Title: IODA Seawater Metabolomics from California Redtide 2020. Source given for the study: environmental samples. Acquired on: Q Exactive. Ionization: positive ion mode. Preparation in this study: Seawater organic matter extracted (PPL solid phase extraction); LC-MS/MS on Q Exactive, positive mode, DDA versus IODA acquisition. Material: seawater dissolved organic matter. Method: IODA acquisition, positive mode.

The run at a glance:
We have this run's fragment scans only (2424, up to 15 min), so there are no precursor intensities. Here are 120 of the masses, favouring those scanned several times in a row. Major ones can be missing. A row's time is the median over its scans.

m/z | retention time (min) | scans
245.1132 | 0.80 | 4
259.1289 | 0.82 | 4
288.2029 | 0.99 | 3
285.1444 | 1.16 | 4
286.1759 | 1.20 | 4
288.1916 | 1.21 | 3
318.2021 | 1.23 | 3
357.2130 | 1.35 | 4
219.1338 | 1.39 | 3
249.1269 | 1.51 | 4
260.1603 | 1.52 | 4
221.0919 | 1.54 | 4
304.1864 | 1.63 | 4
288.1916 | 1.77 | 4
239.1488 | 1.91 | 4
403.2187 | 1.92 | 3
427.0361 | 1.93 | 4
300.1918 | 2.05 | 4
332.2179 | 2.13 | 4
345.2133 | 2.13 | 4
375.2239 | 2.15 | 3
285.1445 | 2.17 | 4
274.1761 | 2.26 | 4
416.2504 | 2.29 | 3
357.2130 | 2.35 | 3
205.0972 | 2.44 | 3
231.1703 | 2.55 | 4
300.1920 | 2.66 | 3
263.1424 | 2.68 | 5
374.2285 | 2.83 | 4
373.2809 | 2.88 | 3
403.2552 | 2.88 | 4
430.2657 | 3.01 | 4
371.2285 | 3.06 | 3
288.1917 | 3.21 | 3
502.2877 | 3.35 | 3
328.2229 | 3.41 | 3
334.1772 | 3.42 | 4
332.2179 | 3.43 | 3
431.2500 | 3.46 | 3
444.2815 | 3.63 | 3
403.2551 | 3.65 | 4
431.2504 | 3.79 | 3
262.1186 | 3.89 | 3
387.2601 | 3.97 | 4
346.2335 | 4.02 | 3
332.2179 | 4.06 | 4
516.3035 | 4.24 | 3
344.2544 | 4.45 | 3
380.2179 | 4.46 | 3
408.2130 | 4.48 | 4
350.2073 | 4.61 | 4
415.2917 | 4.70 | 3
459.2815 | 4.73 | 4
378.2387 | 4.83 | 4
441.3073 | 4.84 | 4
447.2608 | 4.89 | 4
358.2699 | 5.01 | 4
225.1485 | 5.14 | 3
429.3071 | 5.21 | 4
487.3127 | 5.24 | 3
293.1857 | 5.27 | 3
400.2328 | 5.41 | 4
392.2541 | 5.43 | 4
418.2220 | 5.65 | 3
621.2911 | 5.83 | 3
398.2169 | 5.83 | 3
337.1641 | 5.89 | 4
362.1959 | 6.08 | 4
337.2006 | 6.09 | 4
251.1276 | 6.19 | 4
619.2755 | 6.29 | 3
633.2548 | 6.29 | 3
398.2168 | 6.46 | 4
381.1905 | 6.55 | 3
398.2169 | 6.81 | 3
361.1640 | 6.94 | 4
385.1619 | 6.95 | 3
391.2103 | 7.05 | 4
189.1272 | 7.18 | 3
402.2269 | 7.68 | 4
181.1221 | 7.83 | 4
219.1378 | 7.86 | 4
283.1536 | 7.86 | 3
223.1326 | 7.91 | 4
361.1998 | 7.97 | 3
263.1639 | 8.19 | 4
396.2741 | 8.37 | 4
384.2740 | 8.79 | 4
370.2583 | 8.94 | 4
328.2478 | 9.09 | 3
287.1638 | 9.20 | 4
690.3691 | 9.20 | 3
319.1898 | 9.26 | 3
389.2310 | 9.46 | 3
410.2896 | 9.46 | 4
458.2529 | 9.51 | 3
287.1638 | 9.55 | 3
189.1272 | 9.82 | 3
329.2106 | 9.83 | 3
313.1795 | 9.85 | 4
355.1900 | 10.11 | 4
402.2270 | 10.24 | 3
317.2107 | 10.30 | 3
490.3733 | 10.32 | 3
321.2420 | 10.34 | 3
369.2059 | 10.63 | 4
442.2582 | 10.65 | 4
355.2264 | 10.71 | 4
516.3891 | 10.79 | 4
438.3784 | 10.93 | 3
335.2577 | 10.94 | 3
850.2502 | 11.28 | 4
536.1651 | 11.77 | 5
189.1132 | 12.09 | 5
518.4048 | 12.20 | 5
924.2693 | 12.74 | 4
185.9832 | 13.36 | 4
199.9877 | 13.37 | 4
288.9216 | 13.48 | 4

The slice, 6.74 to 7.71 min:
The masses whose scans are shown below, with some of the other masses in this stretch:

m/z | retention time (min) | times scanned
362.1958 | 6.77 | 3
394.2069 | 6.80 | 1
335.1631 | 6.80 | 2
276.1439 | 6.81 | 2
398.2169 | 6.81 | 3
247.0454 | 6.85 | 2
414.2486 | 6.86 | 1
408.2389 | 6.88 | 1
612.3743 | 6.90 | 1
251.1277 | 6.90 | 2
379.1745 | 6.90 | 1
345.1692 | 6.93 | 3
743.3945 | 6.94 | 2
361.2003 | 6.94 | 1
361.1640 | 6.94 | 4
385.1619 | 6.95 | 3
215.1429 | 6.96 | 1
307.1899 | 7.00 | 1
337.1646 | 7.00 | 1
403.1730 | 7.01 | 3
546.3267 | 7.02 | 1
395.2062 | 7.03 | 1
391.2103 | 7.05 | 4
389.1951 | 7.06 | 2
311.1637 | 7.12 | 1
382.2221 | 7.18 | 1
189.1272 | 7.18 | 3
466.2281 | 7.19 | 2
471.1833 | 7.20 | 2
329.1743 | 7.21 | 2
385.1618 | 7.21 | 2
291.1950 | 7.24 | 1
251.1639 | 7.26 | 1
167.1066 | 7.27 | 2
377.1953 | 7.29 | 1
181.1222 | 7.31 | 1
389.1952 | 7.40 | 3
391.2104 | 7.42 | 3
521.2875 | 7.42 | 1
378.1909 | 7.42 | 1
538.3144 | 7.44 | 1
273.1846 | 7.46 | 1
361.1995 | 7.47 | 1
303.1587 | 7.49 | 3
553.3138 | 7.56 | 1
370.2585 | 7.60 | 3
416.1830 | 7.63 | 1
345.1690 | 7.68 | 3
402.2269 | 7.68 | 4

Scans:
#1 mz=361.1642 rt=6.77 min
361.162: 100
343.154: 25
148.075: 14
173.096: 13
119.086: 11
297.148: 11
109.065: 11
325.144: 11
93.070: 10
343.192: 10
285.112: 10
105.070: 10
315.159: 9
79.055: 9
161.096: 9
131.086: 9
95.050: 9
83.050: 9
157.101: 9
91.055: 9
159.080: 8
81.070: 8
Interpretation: Mass differences fit H2O to 343.154, 2 H2O to 325.144, CH2O2 to 315.159, CH2O2 + H2O to 297.148. Small ions: 157.101 C12H13+, 131.086 C10H11+, 119.086 C9H11+, 109.065 C7H9O+, 105.070 C8H9+, 95.050 C6H7O+, 93.070 C7H9+, 91.055 C7H7+, 83.050 C5H7O+, 81.070 C6H9+. Often a marker: 91.055 (benzyl or tropylium); isomers are possible. No confident formula. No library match.

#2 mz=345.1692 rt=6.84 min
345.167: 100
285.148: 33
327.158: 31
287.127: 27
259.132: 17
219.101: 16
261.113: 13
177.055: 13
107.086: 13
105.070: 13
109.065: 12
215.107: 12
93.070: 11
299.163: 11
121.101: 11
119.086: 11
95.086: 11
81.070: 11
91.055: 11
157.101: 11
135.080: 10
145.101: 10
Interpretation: Mass differences fit H2O to 327.158, CH2O2 to 299.163, C2H4O2 to 285.148. Small ions: 157.101 C12H13+, 135.080 C9H11O+, 121.101 C9H13+, 119.086 C9H11+, 109.065 C7H9O+, 107.086 C8H11+, 105.070 C8H9+, 95.086 C7H11+, 93.070 C7H9+, 91.055 C7H7+, 81.070 C6H9+. Often a marker: 91.055 (benzyl or tropylium); isomers are possible. No confident formula. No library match.

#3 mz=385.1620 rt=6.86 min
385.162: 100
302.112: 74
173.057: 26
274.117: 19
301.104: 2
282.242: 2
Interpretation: Tentative composition C20H26NaO6+.
Peaks:
  173.057: C9H10NaO2+
  274.117: C14H19NaO4+•
  302.112: C15H19NaO5+•
  385.162: precursor

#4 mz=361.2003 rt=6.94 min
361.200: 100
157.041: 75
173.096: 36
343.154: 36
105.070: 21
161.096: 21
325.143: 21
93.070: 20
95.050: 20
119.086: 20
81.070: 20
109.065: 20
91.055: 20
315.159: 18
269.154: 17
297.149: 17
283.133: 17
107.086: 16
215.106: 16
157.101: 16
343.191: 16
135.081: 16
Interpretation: Ion formula C21H29O5+; adduct and structure open.
Peaks:
  81.070: C6H9+
  91.055: C7H7+
  93.070: C7H9+
  95.050: C6H7O+
  105.070: C8H9+
  107.086: C8H11+
  109.065: C7H9O+
  119.086: C9H11+
  135.081: C9H11O+
  157.101: C12H13+
  161.096: C11H13O+
  173.096: C12H13O+
  215.106: C14H15O2+
  269.154: C18H21O2+ (C3H8O3 lost)
  283.133: C18H19O3+
  297.149: C19H21O3+
  315.159: C19H23O4+ (C2H6O lost)
  343.191: C21H27O4+ (H2O lost)
  361.200: precursor

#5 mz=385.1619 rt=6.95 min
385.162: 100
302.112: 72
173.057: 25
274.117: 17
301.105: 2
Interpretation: Tentative composition C20H26NaO6+.
Peaks:
  173.057: C9H10NaO2+
  274.117: C14H19NaO4+•
  302.112: C15H19NaO5+•
  385.162: precursor

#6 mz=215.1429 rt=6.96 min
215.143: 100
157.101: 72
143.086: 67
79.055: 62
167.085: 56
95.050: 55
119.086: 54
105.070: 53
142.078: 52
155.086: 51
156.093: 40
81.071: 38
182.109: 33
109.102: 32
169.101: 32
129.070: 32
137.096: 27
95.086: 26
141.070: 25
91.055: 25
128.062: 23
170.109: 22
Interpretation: Ion formula C15H19O+; adduct and structure open.
Peaks:
  79.055: C6H7+
  81.071: C6H9+
  91.055: C7H7+
  95.050: C6H7O+
  95.086: C7H11+
  105.070: C8H9+
  109.102: C8H13+
  119.086: C9H11+ (C6H8O lost)
  128.062: C10H8+•
  129.070: C10H9+ (C5H10O lost)
  137.096: C9H13O+ (C6H6 lost)
  141.070: C11H9+ (C4H10O lost)
  142.078: C11H10+•
  143.086: C11H11+ (C4H8O lost)
  155.086: C12H11+ (C3H8O lost)
  156.093: C12H12+•
  157.101: C12H13+ (C3H6O lost)
  167.085: C13H11+
  169.101: C13H13+ (C2H6O lost)
  170.109: C13H14+•
  182.109: C14H14+•
  215.143: precursor

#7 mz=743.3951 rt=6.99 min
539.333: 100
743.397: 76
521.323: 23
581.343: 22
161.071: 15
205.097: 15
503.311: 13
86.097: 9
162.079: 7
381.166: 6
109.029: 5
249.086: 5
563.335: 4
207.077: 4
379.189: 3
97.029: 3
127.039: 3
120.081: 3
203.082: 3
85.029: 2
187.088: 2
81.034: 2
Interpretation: Mass differences fit C6H10O5 to 581.343. Small ions: 109.029 C6H5O2+, 86.097 C5H12N+. Formula candidates: C36H59N2O14+, score 0.18. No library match.

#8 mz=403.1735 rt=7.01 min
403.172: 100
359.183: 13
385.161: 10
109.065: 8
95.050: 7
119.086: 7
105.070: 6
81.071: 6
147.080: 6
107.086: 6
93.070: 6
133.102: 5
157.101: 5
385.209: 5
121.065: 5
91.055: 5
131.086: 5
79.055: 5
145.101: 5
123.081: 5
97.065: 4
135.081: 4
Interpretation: Ion C20H28NaO7+, likely [M+Na]+ of C20H28O7; structure open.
Peaks:
  79.055: C6H7+
  81.071: C6H9+
  91.055: C7H7+
  93.070: C7H9+
  95.050: C6H7O+
  97.065: C6H9O+
  105.070: C8H9+
  107.086: C8H11+
  109.065: C7H9O+
  119.086: C9H11+
  121.065: C8H9O+
  123.081: C8H11O+
  131.086: C10H11+
  135.081: C9H11O+
  157.101: C12H13+
  359.183: C19H28NaO5+ (CO2 lost)
  403.172: precursor

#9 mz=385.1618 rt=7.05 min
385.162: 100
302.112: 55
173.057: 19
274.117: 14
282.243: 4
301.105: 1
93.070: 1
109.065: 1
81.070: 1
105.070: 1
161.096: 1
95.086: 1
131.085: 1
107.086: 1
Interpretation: Tentative composition C20H26NaO6+.
Peaks:
  173.057: C9H10NaO2+
  274.117: C14H19NaO4+•
  302.112: C15H19NaO5+•
  385.162: precursor

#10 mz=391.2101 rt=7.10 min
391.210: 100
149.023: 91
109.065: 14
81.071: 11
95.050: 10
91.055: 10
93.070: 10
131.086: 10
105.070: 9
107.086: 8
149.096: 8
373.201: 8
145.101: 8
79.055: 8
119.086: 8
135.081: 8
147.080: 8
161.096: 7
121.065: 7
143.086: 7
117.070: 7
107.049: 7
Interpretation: Ion C22H31O6+, likely [M+H]+ of C22H30O6; structure open. A better scan would help confirm this.
Peaks:
  79.055: C6H7+
  81.071: C6H9+
  91.055: C7H7+
  93.070: C7H9+
  95.050: C6H7O+
  105.070: C8H9+
  107.049: C7H7O+
  107.086: C8H11+
  109.065: C7H9O+
  117.070: C9H9+
  119.086: C9H11+
  121.065: C8H9O+
  131.086: C10H11+
  135.081: C9H11O+
  143.086: C11H11+
  149.023: C8H5O3+
  149.096: C10H13O+
  161.096: C11H13O+
  373.201: C22H29O5+ (H2O lost)
  391.210: precursor

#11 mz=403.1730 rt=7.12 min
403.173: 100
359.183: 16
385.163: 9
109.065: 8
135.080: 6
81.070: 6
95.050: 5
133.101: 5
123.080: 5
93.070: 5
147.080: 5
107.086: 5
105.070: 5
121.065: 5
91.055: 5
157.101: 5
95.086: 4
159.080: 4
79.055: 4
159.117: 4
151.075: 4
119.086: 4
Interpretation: Ion C20H28NaO7+, likely [M+Na]+ of C20H28O7; structure open.
Peaks:
  79.055: C6H7+
  81.070: C6H9+
  91.055: C7H7+
  93.070: C7H9+
  95.050: C6H7O+
  95.086: C7H11+
  105.070: C8H9+
  107.086: C8H11+
  109.065: C7H9O+
  119.086: C9H11+
  121.065: C8H9O+
  123.080: C8H11O+
  135.080: C9H11O+
  151.075: C9H11O2+
  157.101: C12H13+
  159.080: C11H11O+
  159.117: C12H15+
  359.183: C19H28NaO5+ (CO2 lost)
  385.163: C20H26NaO6+ (H2O lost)
  403.173: precursor

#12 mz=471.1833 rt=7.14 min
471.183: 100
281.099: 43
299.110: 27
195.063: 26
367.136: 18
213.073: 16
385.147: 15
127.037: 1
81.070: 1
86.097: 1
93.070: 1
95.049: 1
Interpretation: Likely CC(O)CC(=O)OC(C)CC(=O)OC(C)CC(=O)OC(C)CC(=O)OC(C)CC(=O)O (C20H32O11, [M+Na]+).
Ranked candidates for C20H32O11 [M+Na]+:
  CC(O)CC(=O)OC(C)CC(=O)OC(C)CC(=O)OC(C)CC(=O)OC(C)CC(=O)O: 0.78
  something else: 0.22
Peaks:
  195.063: C8H12NaO4+
  213.073: C8H14NaO5+
  281.099: C12H18NaO6+
  299.110: C12H20NaO7+
  367.136: C16H24NaO8+
  385.147: C16H26NaO9+ (C4H6O2 lost)
  471.183: precursor

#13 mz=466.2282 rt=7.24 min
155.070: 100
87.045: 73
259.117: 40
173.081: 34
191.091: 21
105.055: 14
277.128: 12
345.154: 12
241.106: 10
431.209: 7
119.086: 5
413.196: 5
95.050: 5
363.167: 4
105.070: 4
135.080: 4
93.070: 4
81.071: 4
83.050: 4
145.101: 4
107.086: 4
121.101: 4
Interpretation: Appears at about the same time as scan 12, and together they fit one molecule, C20H32O11, as [M+Na]+ there and [M+NH4]+ here. Likely CC(O)CC(=O)OC(C)CC(=O)OC(C)CC(=O)OC(C)CC(=O)OC(C)CC(=O)O (C20H32O11, [M+NH4]+).
Ranked candidates for C20H32O11 [M+NH4]+:
  CC(O)CC(=O)OC(C)CC(=O)OC(C)CC(=O)OC(C)CC(=O)OC(C)CC(=O)O: 0.71
  something else: 0.29
Peaks:
  81.071: C6H9+
  87.045: C4H7O2+
  93.070: C7H9+
  95.050: C6H7O+
  105.055: C4H9O3+
  105.070: C8H9+
  119.086: C9H11+
  135.080: C9H11O+
  155.070: C8H11O3+
  173.081: C8H13O4+
  191.091: C8H15O5+
  259.117: C12H19O6+
  277.128: C12H21O7+
  345.154: C16H25O8+

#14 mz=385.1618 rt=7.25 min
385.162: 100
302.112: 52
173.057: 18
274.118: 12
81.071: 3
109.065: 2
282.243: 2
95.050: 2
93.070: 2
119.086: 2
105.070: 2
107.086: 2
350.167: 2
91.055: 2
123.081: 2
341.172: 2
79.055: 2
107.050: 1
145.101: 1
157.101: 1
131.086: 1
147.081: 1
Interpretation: Tentative composition C20H26NaO6+.
Peaks:
  81.071: C6H9+
  95.050: C6H7O+
  109.065: C7H9O+
  173.057: C9H10NaO2+
  274.118: C14H19NaO4+•
  302.112: C15H19NaO5+•
  385.162: precursor

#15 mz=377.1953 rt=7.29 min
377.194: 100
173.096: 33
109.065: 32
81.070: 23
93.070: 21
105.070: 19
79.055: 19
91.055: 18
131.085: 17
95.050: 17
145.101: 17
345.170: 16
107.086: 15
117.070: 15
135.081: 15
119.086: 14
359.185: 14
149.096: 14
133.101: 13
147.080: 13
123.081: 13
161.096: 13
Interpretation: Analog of Hydrocortisone (CC12CCC(=O)C=C1CCC1C2C(O)CC2(C)C1CCC2(O)C(=O)CO); mass difference +13.9793, +O -H2. Ion C21H29O6+, neutral C21H28O6. Treat the relationship as a lead only.
Peaks:
  79.055: C6H7+
  81.070: C6H9+
  91.055: C7H7+
  93.070: C7H9+
  95.050: C6H7O+
  105.070: C8H9+
  107.086: C8H11+
  109.065: C7H9O+
  117.070: C9H9+
  119.086: C9H11+
  123.081: C8H11O+
  131.085: C10H11+
  135.081: C9H11O+
  161.096: C11H13O+
  173.096: C12H13O+
  377.194: precursor

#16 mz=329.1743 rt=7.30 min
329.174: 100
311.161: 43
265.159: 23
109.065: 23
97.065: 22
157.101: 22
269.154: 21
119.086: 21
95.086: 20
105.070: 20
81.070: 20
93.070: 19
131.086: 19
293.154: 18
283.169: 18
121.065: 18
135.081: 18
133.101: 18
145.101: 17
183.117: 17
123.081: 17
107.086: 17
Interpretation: Ion formula C20H25O4+; adduct and structure open.
Ranked candidates for C20H24O4 [M+H]+:
  Crocetin, CC(C=CC=C(C)C(=O)O)=CC=CC=C(C)C=CC=C(C)C(=O)O: 0.21
  something else: 0.79
Peaks:
  81.070: C6H9+
  93.070: C7H9+
  95.086: C7H11+
  97.065: C6H9O+
  105.070: C8H9+
  107.086: C8H11+
  109.065: C7H9O+
  119.086: C9H11+
  121.065: C8H9O+
  123.081: C8H11O+
  131.086: C10H11+
  135.081: C9H11O+
  157.101: C12H13+
  183.117: C14H15+
  265.159: C19H21O+ (CH2O2 + H2O lost)
  269.154: C18H21O2+ (C2H4O2 lost)
  283.169: C19H23O2+ (CH2O2 lost)
  293.154: C20H21O2+ (2 H2O lost)
  329.174: precursor

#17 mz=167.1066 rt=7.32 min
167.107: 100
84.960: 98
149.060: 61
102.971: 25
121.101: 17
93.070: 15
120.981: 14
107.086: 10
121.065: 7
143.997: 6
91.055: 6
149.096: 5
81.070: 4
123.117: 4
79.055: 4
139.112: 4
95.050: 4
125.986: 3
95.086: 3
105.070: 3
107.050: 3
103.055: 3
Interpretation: Ion C10H15O2+, likely [M+H]+ of C10H14O2; structure open. Some main peaks are unassigned, so the spectrum may be mixed.

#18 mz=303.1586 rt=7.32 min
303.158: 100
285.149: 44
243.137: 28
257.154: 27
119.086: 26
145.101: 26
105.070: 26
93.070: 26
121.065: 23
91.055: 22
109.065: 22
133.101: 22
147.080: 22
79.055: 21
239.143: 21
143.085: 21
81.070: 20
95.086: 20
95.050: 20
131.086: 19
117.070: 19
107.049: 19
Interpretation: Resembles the [M+H]+ spectrum of adrenosterone (CC12CC(=O)C3C(CCC4=CC(=O)CCC43C)C1CCC2=O, m/z 301.1798); the precursor differs by +O -CH2. Ion C18H23O4+, neutral C18H22O4. The scaffold is a hypothesis.
Peaks:
  79.055: C6H7+
  81.070: C6H9+
  91.055: C7H7+
  93.070: C7H9+
  95.050: C6H7O+
  95.086: C7H11+
  105.070: C8H9+
  107.049: C7H7O+
  109.065: C7H9O+
  119.086: C9H11+
  121.065: C8H9O+
  131.086: C10H11+
  143.085: C11H11+
  239.143: C17H19O+ (CH2O2 + H2O lost)
  257.154: C17H21O2+ (CH2O2 lost)
  285.149: C18H21O3+ (H2O lost)
  303.158: precursor

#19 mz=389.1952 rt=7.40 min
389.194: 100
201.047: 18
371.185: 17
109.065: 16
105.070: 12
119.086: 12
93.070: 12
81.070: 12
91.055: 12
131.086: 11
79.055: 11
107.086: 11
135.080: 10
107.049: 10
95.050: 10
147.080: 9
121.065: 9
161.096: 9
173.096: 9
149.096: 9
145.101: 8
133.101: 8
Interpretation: Ion C22H29O6+, likely [M+H]+ of C22H28O6; structure open.
Peaks:
  79.055: C6H7+
  81.070: C6H9+
  91.055: C7H7+
  93.070: C7H9+
  95.050: C6H7O+
  105.070: C8H9+
  107.049: C7H7O+
  107.086: C8H11+
  109.065: C7H9O+
  119.086: C9H11+
  121.065: C8H9O+
  131.086: C10H11+
  135.080: C9H11O+
  149.096: C10H13O+
  161.096: C11H13O+
  173.096: C12H13O+
  371.185: C22H27O5+ (H2O lost)
  389.194: precursor

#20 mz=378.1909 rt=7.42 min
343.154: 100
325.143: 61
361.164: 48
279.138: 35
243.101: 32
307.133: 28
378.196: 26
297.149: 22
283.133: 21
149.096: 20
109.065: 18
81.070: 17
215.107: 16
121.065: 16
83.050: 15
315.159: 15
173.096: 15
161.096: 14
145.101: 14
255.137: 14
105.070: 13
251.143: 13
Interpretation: Ion C20H28NO6+, likely [M+NH4]+ of C20H24O6; structure open.
Peaks:
  81.070: C6H9+
  83.050: C5H7O+
  105.070: C8H9+
  109.065: C7H9O+
  121.065: C8H9O+
  149.096: C10H13O+
  161.096: C11H13O+
  173.096: C12H13O+
  215.107: C14H15O2+
  243.101: C15H15O3+
  251.143: C18H19O+
  255.137: C17H19O2+
  279.138: C19H19O2+
  283.133: C18H19O3+
  297.149: C19H21O3+
  307.133: C20H19O3+
  315.159: C19H23O4+ (CH5NO2 lost)
  325.143: C20H21O4+ (2 H2O + NH3 lost)
  343.154: C20H23O5+ (H2O + NH3 lost)
  361.164: C20H25O6+ (NH3 lost)

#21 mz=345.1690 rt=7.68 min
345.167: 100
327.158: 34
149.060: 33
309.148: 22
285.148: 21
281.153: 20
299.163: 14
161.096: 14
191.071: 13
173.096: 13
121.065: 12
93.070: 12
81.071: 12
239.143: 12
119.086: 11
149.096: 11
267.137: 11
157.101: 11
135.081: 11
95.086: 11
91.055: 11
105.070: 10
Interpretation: Mass differences fit H2O to 327.158, 2 H2O to 309.148, C2H4O2 to 285.148, CH2O2 + H2O to 281.153. Small ions: 157.101 C12H13+, 149.096 C10H13O+, 135.081 C9H11O+, 121.065 C8H9O+, 119.086 C9H11+, 105.070 C8H9+, 95.086 C7H11+, 93.070 C7H9+, 91.055 C7H7+, 81.071 C6H9+. Often a marker: 91.055 (benzyl or tropylium); isomers are possible. No confident formula. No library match.

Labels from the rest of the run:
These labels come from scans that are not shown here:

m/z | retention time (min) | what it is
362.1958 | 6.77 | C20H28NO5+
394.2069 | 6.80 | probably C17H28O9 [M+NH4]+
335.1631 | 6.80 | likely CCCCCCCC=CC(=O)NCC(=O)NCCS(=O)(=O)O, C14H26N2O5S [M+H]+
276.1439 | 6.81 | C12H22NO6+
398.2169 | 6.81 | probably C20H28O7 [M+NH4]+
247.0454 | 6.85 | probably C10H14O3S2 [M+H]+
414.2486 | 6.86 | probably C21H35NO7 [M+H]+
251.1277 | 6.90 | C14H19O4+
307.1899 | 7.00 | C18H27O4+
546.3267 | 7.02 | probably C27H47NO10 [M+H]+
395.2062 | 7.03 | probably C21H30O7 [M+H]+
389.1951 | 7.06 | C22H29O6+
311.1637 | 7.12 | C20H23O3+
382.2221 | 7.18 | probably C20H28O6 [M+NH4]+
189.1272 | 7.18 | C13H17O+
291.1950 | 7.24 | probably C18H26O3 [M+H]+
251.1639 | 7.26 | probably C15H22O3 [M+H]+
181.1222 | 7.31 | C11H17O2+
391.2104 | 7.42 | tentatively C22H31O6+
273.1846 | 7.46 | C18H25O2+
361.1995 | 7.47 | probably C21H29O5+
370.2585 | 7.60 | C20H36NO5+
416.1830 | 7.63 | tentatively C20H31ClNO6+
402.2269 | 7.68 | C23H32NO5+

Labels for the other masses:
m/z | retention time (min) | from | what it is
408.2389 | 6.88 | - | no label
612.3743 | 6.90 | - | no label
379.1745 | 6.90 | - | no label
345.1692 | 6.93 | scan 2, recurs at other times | no label (perhaps background, or a peak's tail)
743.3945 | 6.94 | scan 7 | no label
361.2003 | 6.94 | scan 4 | C21H29O5+
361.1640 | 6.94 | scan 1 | no label
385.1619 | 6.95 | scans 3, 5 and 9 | tentatively C20H26NaO6+
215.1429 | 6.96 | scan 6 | C15H19O+
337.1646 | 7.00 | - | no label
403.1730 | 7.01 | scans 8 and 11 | probably C20H28O7 [M+Na]+
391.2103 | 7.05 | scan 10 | probably C22H30O6 [M+H]+
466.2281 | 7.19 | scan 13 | likely CC(O)CC(=O)OC(C)CC(=O)OC(C)CC(=O)OC(C)CC(=O)OC(C)CC(=O)O, C20H32O11 [M+NH4]+
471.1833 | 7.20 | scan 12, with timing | probably [M+Na]+ of the molecule that gives 466.2281 (C20H32O11)
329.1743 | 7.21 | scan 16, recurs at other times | C20H25O4+ (perhaps background, or a peak's tail)
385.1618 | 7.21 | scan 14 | tentatively C20H26NaO6+
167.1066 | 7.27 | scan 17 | probably C10H14O2 [M+H]+ (the spectrum may be mixed)
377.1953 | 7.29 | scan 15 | C21H29O6+
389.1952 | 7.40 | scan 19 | probably C22H28O6 [M+H]+
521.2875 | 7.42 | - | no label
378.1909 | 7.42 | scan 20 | probably C20H24O6 [M+NH4]+
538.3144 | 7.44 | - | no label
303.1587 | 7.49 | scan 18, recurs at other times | probably C18H22O4 [M+H]+ (perhaps background, or a peak's tail)
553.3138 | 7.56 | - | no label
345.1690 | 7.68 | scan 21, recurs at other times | no label (perhaps background, or a peak's tail)

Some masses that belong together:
- At 7.19 min, 2 masses probably come from one molecule, likely CC(O)CC(=O)OC(C)CC(=O)OC(C)CC(=O)OC(C)CC(=O)OC(C)CC(=O)O (C20H32O11): 466.2281 [M+NH4]+ and 471.1833 [M+Na]+.